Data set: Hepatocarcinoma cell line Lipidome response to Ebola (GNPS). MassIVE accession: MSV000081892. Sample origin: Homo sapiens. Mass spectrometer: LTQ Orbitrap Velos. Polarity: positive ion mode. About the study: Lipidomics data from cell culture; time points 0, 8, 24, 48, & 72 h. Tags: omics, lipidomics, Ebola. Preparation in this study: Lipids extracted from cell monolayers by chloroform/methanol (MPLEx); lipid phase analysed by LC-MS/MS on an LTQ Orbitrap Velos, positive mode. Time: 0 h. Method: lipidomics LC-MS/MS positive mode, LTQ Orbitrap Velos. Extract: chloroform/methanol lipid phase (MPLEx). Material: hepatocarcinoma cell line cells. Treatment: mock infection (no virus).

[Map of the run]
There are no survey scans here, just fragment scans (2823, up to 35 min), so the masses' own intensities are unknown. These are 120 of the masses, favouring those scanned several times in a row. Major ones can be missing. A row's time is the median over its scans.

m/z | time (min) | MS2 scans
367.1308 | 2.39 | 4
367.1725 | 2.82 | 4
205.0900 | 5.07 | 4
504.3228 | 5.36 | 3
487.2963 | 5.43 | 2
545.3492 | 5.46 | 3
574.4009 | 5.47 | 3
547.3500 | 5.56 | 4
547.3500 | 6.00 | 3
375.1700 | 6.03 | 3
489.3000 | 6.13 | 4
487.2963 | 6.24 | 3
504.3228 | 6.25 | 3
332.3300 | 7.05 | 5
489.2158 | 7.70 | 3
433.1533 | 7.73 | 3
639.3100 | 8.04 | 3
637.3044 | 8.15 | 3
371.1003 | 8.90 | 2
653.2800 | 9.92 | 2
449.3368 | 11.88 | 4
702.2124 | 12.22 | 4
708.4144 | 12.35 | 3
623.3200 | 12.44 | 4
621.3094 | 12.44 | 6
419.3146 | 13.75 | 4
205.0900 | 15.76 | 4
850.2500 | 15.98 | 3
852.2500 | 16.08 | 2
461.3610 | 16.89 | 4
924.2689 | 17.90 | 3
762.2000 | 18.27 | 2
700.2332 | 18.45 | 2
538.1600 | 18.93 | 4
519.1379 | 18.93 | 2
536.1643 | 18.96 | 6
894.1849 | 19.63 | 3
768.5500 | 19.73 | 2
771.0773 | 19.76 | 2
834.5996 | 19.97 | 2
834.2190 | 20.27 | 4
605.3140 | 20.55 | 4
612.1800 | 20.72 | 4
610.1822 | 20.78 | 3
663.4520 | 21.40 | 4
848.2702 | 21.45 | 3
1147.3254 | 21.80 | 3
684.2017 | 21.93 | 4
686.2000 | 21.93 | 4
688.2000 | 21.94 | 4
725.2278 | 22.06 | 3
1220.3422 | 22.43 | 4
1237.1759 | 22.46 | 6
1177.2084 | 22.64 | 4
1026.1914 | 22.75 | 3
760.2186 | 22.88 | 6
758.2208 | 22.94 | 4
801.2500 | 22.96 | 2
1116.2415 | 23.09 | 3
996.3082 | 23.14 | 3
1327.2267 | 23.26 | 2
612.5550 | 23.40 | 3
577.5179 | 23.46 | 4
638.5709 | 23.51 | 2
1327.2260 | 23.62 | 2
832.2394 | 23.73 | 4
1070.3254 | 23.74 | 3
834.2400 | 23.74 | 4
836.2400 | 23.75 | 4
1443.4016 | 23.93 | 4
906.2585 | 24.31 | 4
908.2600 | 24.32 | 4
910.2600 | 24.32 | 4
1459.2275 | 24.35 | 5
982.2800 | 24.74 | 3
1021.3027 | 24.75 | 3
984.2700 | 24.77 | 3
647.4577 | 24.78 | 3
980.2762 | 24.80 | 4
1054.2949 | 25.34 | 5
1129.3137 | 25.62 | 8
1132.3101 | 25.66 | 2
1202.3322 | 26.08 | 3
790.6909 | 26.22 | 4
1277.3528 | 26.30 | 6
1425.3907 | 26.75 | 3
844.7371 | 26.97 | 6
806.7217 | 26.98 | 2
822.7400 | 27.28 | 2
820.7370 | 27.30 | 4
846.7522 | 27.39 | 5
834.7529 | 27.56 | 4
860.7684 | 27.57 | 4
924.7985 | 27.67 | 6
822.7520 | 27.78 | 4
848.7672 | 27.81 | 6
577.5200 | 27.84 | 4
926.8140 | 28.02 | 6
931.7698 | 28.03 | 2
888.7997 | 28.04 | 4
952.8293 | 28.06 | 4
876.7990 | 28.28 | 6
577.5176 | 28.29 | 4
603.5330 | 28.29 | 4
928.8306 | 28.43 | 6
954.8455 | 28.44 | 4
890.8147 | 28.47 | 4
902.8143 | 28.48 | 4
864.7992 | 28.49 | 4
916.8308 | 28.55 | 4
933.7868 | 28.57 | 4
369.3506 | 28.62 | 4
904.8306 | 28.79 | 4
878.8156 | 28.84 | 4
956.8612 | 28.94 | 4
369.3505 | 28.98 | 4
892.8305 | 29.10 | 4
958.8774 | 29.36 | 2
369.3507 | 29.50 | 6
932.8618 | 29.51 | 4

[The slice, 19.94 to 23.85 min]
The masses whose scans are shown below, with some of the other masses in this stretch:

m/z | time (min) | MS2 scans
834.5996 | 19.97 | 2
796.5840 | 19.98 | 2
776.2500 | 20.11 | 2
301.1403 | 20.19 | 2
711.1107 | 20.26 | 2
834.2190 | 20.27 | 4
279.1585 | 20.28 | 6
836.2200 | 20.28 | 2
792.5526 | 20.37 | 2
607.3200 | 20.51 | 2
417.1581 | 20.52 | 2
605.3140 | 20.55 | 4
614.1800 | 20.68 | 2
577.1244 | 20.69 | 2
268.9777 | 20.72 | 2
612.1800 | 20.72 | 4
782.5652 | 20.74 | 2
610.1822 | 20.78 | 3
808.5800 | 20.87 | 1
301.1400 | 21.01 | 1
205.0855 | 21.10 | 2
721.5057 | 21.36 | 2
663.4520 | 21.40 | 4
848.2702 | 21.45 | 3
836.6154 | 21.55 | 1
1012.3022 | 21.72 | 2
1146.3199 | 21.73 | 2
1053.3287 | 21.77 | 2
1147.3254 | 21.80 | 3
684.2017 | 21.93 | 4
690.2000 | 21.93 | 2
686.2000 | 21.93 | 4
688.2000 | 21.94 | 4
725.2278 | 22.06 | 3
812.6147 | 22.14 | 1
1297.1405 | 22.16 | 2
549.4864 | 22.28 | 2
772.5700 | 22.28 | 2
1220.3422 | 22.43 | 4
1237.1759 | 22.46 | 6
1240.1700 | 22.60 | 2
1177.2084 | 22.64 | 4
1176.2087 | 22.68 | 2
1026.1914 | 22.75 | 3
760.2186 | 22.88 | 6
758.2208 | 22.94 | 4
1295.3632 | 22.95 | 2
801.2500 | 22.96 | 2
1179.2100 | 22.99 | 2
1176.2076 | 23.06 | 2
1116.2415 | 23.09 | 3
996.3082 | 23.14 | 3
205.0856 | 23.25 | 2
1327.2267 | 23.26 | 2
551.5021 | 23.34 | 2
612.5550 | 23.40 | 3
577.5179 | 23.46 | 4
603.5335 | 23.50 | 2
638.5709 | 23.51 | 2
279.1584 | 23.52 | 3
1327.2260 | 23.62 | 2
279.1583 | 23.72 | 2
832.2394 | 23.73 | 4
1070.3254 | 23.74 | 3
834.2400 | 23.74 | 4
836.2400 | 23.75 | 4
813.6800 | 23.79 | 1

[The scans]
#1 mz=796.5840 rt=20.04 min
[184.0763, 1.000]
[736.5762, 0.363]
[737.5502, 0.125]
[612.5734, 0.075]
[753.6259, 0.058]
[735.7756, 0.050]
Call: Likely formula C45H82NO8P ([M+H]+, ion C45H83NO8P+).
Annotated peaks:
  184.0763: C12H10NO+
  612.5734: C41H74NO2+
  736.5762: C44H81O6P+•
  737.5502: C43H78O7P+

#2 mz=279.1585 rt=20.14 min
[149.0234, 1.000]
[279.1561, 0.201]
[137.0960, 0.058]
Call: Likely formula C16H22O4 ([M+H]+, ion C16H23O4+).
Annotated peaks:
  137.0960: C9H13O+
  149.0234: C8H5O3+
  279.1561: C16H23O4+ precursor

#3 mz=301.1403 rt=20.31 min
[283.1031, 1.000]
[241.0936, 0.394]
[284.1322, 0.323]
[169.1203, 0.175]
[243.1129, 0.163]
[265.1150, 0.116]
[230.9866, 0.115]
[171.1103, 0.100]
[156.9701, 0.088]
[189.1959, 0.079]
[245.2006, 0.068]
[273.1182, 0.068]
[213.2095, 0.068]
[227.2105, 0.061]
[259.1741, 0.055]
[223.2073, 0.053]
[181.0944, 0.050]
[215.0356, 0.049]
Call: Ion formula C16H22NaO4+; adduct and structure open. This ion alone may not settle the call. Much of the strong signal is not assigned to this ion.

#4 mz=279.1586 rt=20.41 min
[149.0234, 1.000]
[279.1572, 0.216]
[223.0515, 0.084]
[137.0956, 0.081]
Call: Likely formula C16H22O4 ([M+H]+, ion C16H23O4+).
Possible structures for C16H22O4 [M+H]+ (probability):
  Dibutyl phthalate, CCCCOC(=O)c1ccccc1C(=O)OCCCC, p=30%
  Diisobutyl phthalate, CC(C)COC(=O)c1ccccc1C(=O)OCC(C)C, p=6%
  Octyl hydrogen phthalate, CCCCCCCCOC(=O)c1ccccc1C(=O)O, p=6%
  not listed, p=58%
Annotated peaks:
  137.0956: C9H13O+
  149.0234: C8H5O3+
  279.1572: C16H23O4+ precursor

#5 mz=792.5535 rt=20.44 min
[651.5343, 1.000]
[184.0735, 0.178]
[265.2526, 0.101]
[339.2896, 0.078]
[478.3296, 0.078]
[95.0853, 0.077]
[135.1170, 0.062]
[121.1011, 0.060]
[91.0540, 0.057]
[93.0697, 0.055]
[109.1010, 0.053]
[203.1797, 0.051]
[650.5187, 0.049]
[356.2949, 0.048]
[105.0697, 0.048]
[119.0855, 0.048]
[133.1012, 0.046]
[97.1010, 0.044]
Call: Ion formula C45H79NO8P+; adduct and structure open.
Annotated peaks:
  91.0540: C7H7+
  93.0697: C7H9+
  95.0853: C7H11+
  97.1010: C7H13+
  105.0697: C8H9+
  109.1010: C8H13+
  119.0855: C9H11+
  121.1011: C9H13+
  133.1012: C10H13+
  135.1170: C10H15+
  184.0735: C5H15NO4P+
  203.1797: C15H23+
  265.2526: C18H33O+
  339.2896: C21H39O3+
  356.2949: C24H38NO+
  478.3296: C24H49NO6P+
  651.5343: C43H71O4+

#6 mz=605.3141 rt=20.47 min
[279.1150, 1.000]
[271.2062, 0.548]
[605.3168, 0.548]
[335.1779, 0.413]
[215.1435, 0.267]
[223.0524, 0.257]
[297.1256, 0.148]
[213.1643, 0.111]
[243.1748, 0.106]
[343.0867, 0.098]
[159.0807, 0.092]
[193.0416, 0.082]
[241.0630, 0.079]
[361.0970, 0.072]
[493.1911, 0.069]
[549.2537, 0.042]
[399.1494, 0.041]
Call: C33H50O6P2, seen as [M+H]+. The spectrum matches Bis (2,4-di-tert-butylphenyl) pentaerythritol diphosphite, CC(C)(C)c1ccc(OP2OCC3(CO2)COP(Oc2ccc(C(C)(C)C)cc2C(C)(C)C)OC3)c(C(C)(C)C)c1 (MSI level 2).
Annotated peaks:
  159.0807: C11H11O+
  213.1643: C16H21+
  215.1435: C15H19O+
  223.0524: C11H12O3P+
  243.1748: C17H23O+
  271.2062: C19H27O+
  279.1150: C15H20O3P+
  335.1779: C19H28O3P+
  605.3168: C33H51O6P2+ precursor

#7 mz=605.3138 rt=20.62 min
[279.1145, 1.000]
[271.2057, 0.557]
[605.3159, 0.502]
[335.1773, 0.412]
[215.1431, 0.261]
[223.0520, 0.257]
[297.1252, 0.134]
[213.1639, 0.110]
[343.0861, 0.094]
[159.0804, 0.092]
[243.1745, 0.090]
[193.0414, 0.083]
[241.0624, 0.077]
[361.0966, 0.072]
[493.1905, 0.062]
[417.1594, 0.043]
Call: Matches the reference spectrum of Bis (2,4-di-tert-butylphenyl) pentaerythritol diphosphite. Formula C33H50O6P2, ion [M+H]+, structure CC(C)(C)c1ccc(OP2OCC3(CO2)COP(Oc2ccc(C(C)(C)C)cc2C(C)(C)C)OC3)c(C(C)(C)C)c1.
Annotated peaks:
  159.0804: C11H11O+
  213.1639: C16H21+
  215.1431: C15H19O+
  223.0520: C11H12O3P+
  243.1745: C17H23O+
  271.2057: C19H27O+
  279.1145: C15H20O3P+
  335.1773: C19H28O3P+
  605.3159: C33H51O6P2+ precursor

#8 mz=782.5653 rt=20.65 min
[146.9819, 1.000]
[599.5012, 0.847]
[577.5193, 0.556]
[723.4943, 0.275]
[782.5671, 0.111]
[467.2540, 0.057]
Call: [M+Na]+ of PC 34:1, C42H82NO8P.
Annotated peaks:
  146.9819: C2H5NaO4P+
  467.2540: C23H41NaO6P+
  577.5193: C37H69O4+
  723.4943: C39H73NaO8P+
  782.5671: C42H82NNaO8P+ precursor

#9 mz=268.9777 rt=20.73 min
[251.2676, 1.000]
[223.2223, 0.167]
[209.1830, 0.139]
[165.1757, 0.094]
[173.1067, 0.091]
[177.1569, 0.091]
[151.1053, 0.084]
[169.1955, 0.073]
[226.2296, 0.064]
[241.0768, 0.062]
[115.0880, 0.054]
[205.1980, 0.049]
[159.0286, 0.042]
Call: No annotation.

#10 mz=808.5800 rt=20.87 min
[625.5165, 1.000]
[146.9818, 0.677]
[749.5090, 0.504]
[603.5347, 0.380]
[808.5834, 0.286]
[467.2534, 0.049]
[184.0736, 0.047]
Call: Ion formula probably C44H84NNaO8P+. Class: Glycerophospholipids.
Annotated peaks:
  146.9818: C2H5NaO4P+
  467.2534: C23H41NaO6P+
  603.5347: C39H71O4+
  749.5090: C41H75NaO8P+
  808.5834: C44H84NNaO8P+ precursor

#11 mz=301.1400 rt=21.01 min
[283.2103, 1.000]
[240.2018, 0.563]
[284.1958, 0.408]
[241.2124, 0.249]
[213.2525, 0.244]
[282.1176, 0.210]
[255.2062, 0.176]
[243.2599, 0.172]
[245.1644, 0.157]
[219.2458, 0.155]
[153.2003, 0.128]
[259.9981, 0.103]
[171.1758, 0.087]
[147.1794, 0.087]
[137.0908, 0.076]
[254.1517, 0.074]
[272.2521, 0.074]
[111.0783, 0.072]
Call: Ion formula C16H22NaO4+; adduct and structure open. This ion alone may not settle the call. Much of the strong signal is not assigned to this ion.

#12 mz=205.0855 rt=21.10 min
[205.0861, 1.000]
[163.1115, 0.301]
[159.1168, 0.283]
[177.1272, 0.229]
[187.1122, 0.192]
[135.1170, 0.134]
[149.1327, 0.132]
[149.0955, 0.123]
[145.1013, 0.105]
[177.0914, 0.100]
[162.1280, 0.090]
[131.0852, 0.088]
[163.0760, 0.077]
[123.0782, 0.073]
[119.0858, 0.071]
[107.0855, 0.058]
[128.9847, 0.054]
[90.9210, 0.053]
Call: Ion formula probably C12H13O3+. May be an in-source fragment.

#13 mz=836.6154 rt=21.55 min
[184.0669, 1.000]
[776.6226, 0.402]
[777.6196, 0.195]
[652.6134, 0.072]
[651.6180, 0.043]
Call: Ion formula probably C48H87NO8P+. This scan alone may not settle the call. Much of the strong signal is not assigned to this ion.

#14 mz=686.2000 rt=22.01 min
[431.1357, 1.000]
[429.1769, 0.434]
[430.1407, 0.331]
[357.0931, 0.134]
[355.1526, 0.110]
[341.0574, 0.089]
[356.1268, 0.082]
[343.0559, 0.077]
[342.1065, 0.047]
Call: Reads as siloxane background ion. This scan alone may not settle the call.

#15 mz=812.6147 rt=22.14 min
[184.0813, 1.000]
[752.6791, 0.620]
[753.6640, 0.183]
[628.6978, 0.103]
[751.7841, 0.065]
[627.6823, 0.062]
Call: Ion formula probably C46H87NO8P+.

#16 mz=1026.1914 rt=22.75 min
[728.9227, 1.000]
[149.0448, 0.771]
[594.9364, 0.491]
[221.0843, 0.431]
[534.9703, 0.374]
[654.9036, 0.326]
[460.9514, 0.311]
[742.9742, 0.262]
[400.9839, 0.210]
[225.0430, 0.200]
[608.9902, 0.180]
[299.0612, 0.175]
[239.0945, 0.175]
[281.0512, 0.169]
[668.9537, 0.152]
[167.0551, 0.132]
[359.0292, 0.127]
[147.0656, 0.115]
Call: Small ions: 149.0448 C5H9O5+, 147.0656 C6H11O4+.

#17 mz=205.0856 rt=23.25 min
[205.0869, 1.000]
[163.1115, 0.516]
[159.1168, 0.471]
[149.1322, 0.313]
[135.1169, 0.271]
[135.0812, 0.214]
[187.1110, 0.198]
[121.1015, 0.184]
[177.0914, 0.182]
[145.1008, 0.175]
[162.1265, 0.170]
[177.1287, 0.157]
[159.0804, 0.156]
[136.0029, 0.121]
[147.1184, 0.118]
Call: Ion formula C12H13O3+; adduct and structure open. This scan alone may not settle the call.

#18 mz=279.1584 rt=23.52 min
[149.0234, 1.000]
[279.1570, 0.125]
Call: Likely formula C16H22O4 ([M+H]+, ion C16H23O4+). Class: Benzene and substituted derivatives.
Possible structures for C16H22O4 [M+H]+ (probability):
  Dibutyl phthalate, CCCCOC(=O)c1ccccc1C(=O)OCCCC, p=29%
  Diisobutyl phthalate, CC(C)COC(=O)c1ccccc1C(=O)OCC(C)C, p=8%
  Octyl hydrogen phthalate, CCCCCCCCOC(=O)c1ccccc1C(=O)O, p=7%
  2-Methyl butyl propyl phthalate, CCCOC(=O)c1ccccc1C(=O)OCC(C)CC, p=3%
  not listed, p=53%
Annotated peaks:
  149.0234: C8H5O3+
  279.1570: C16H23O4+ precursor

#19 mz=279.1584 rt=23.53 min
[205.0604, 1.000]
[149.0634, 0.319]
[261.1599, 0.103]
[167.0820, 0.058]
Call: Ion formula C16H23O4+; adduct and structure open. This scan alone may not settle the call. Much of the strong signal is not assigned to this ion.

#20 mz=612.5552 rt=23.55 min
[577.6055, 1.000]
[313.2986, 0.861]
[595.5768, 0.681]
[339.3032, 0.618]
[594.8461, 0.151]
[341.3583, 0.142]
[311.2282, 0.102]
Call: Ion formula C37H74NO5+; adduct and structure open. This scan alone may not settle the call. Much of the strong signal is not assigned to this ion.

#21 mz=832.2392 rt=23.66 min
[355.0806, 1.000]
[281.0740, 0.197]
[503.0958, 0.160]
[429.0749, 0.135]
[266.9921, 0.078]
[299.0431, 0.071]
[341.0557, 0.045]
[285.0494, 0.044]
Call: Reads as siloxane background ion. This scan alone may not settle the call.

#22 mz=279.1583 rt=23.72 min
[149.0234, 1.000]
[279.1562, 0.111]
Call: Likely formula C16H22O4 ([M+H]+, ion C16H23O4+). Class: Benzene and substituted derivatives.
Possible structures for C16H22O4 [M+H]+ (probability):
  Diisobutyl phthalate, CC(C)COC(=O)c1ccccc1C(=O)OCC(C)C, p=27%
  Dibutyl phthalate, CCCCOC(=O)c1ccccc1C(=O)OCCCC, p=7%
  Octyl hydrogen phthalate, CCCCCCCCOC(=O)c1ccccc1C(=O)O, p=7%
  not listed, p=59%
Annotated peaks:
  149.0234: C8H5O3+
  279.1562: C16H23O4+ precursor

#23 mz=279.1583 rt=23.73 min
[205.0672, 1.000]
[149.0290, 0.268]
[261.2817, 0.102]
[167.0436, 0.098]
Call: Ion formula C16H23O4+; adduct and structure open. This scan alone may not settle the call. Much of the strong signal is not assigned to this ion.

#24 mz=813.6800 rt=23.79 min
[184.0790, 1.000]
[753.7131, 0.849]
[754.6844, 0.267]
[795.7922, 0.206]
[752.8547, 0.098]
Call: Ion formula C47H94N2O6P+; adduct and structure open. This scan alone may not settle the call. Much of the strong signal is not assigned to this ion.

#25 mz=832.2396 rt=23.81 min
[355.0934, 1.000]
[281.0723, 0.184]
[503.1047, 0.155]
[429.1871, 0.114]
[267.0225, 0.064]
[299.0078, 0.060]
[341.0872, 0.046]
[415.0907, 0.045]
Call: Reads as siloxane background ion. This scan alone may not settle the call.

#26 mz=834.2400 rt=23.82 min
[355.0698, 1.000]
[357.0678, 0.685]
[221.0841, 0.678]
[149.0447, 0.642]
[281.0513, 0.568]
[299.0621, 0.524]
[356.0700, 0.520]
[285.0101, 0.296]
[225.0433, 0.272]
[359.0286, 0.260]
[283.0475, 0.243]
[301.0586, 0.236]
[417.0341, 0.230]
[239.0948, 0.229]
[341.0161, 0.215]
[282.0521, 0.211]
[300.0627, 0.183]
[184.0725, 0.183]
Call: Small ions: 149.0447 C5H9O5+.

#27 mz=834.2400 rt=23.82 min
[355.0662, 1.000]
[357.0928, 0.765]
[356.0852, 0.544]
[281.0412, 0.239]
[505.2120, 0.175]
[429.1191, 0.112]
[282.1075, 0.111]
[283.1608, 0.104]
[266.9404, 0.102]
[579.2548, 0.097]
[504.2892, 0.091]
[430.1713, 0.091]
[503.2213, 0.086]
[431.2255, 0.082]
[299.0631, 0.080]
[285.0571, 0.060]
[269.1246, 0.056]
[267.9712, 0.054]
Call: Reads as siloxane background ion. This scan alone may not settle the call.

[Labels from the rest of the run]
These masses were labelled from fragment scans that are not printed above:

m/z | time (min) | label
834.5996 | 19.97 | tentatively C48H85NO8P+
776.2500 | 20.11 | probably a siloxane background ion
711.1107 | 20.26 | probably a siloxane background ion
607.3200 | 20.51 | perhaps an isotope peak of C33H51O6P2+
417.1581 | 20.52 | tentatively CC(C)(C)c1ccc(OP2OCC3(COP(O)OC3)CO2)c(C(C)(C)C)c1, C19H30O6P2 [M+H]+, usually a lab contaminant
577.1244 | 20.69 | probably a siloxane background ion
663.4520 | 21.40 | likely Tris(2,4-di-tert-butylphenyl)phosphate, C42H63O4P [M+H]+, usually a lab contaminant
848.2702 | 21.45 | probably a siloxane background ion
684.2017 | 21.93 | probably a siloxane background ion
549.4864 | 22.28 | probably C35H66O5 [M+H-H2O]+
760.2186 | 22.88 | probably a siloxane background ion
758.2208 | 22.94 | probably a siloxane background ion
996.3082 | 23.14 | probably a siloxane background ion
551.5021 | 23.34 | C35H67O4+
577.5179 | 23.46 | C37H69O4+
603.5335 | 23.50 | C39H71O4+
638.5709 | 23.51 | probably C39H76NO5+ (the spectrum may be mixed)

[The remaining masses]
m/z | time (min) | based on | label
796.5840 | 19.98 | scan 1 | probably C45H82NO8P [M+H]+
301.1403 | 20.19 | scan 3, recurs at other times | probably C16H22NaO4+ (the spectrum may be mixed) (perhaps background, or a peak's tail)
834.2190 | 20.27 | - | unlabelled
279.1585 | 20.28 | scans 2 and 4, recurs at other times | probably C16H22O4 [M+H]+ (perhaps background, or a peak's tail)
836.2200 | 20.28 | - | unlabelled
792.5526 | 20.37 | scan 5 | C45H79NO8P+
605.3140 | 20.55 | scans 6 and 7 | putatively Bis (2,4-di-tert-butylphenyl) pentaerythritol diphosphite, C33H50O6P2 [M+H]+, usually a lab contaminant
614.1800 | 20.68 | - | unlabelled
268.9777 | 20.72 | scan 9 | unlabelled
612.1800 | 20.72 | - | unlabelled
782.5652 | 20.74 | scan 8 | PC 34:1, C42H82NO8P [M+Na]+
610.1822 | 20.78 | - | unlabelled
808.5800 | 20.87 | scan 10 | tentatively C44H84NNaO8P+
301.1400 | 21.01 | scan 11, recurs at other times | probably C16H22NaO4+ (the spectrum may be mixed) (perhaps background, or a peak's tail)
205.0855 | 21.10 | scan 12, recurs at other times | tentatively C12H13O3+ (perhaps background, or a peak's tail)
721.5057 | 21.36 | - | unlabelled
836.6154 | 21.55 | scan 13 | tentatively C48H87NO8P+ (the spectrum may be mixed)
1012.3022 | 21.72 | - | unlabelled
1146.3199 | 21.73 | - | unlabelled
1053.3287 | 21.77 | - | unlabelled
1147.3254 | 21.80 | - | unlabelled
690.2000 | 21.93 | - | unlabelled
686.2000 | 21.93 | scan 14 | probably a siloxane background ion
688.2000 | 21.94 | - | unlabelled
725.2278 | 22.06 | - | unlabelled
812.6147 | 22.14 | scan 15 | tentatively C46H87NO8P+
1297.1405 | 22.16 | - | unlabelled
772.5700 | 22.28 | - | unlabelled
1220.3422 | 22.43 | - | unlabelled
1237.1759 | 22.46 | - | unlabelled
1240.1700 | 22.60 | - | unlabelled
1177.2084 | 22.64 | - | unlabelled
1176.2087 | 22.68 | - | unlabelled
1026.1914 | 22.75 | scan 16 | unlabelled
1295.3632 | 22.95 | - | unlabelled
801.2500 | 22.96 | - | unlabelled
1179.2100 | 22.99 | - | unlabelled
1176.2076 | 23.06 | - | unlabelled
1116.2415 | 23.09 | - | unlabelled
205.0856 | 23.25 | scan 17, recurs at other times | probably C12H13O3+ (perhaps background, or a peak's tail)
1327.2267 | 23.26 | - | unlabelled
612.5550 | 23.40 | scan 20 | probably C37H74NO5+ (the spectrum may be mixed)
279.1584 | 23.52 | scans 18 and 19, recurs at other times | probably C16H22O4 [M+H]+ (perhaps background, or a peak's tail)
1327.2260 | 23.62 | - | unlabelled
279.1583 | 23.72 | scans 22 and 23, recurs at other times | probably C16H22O4 [M+H]+ (perhaps background, or a peak's tail)
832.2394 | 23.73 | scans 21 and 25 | probably a siloxane background ion
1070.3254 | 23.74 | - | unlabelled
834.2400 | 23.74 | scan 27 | probably a siloxane background ion
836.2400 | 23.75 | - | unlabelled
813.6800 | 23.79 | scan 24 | probably C47H94N2O6P+ (the spectrum may be mixed)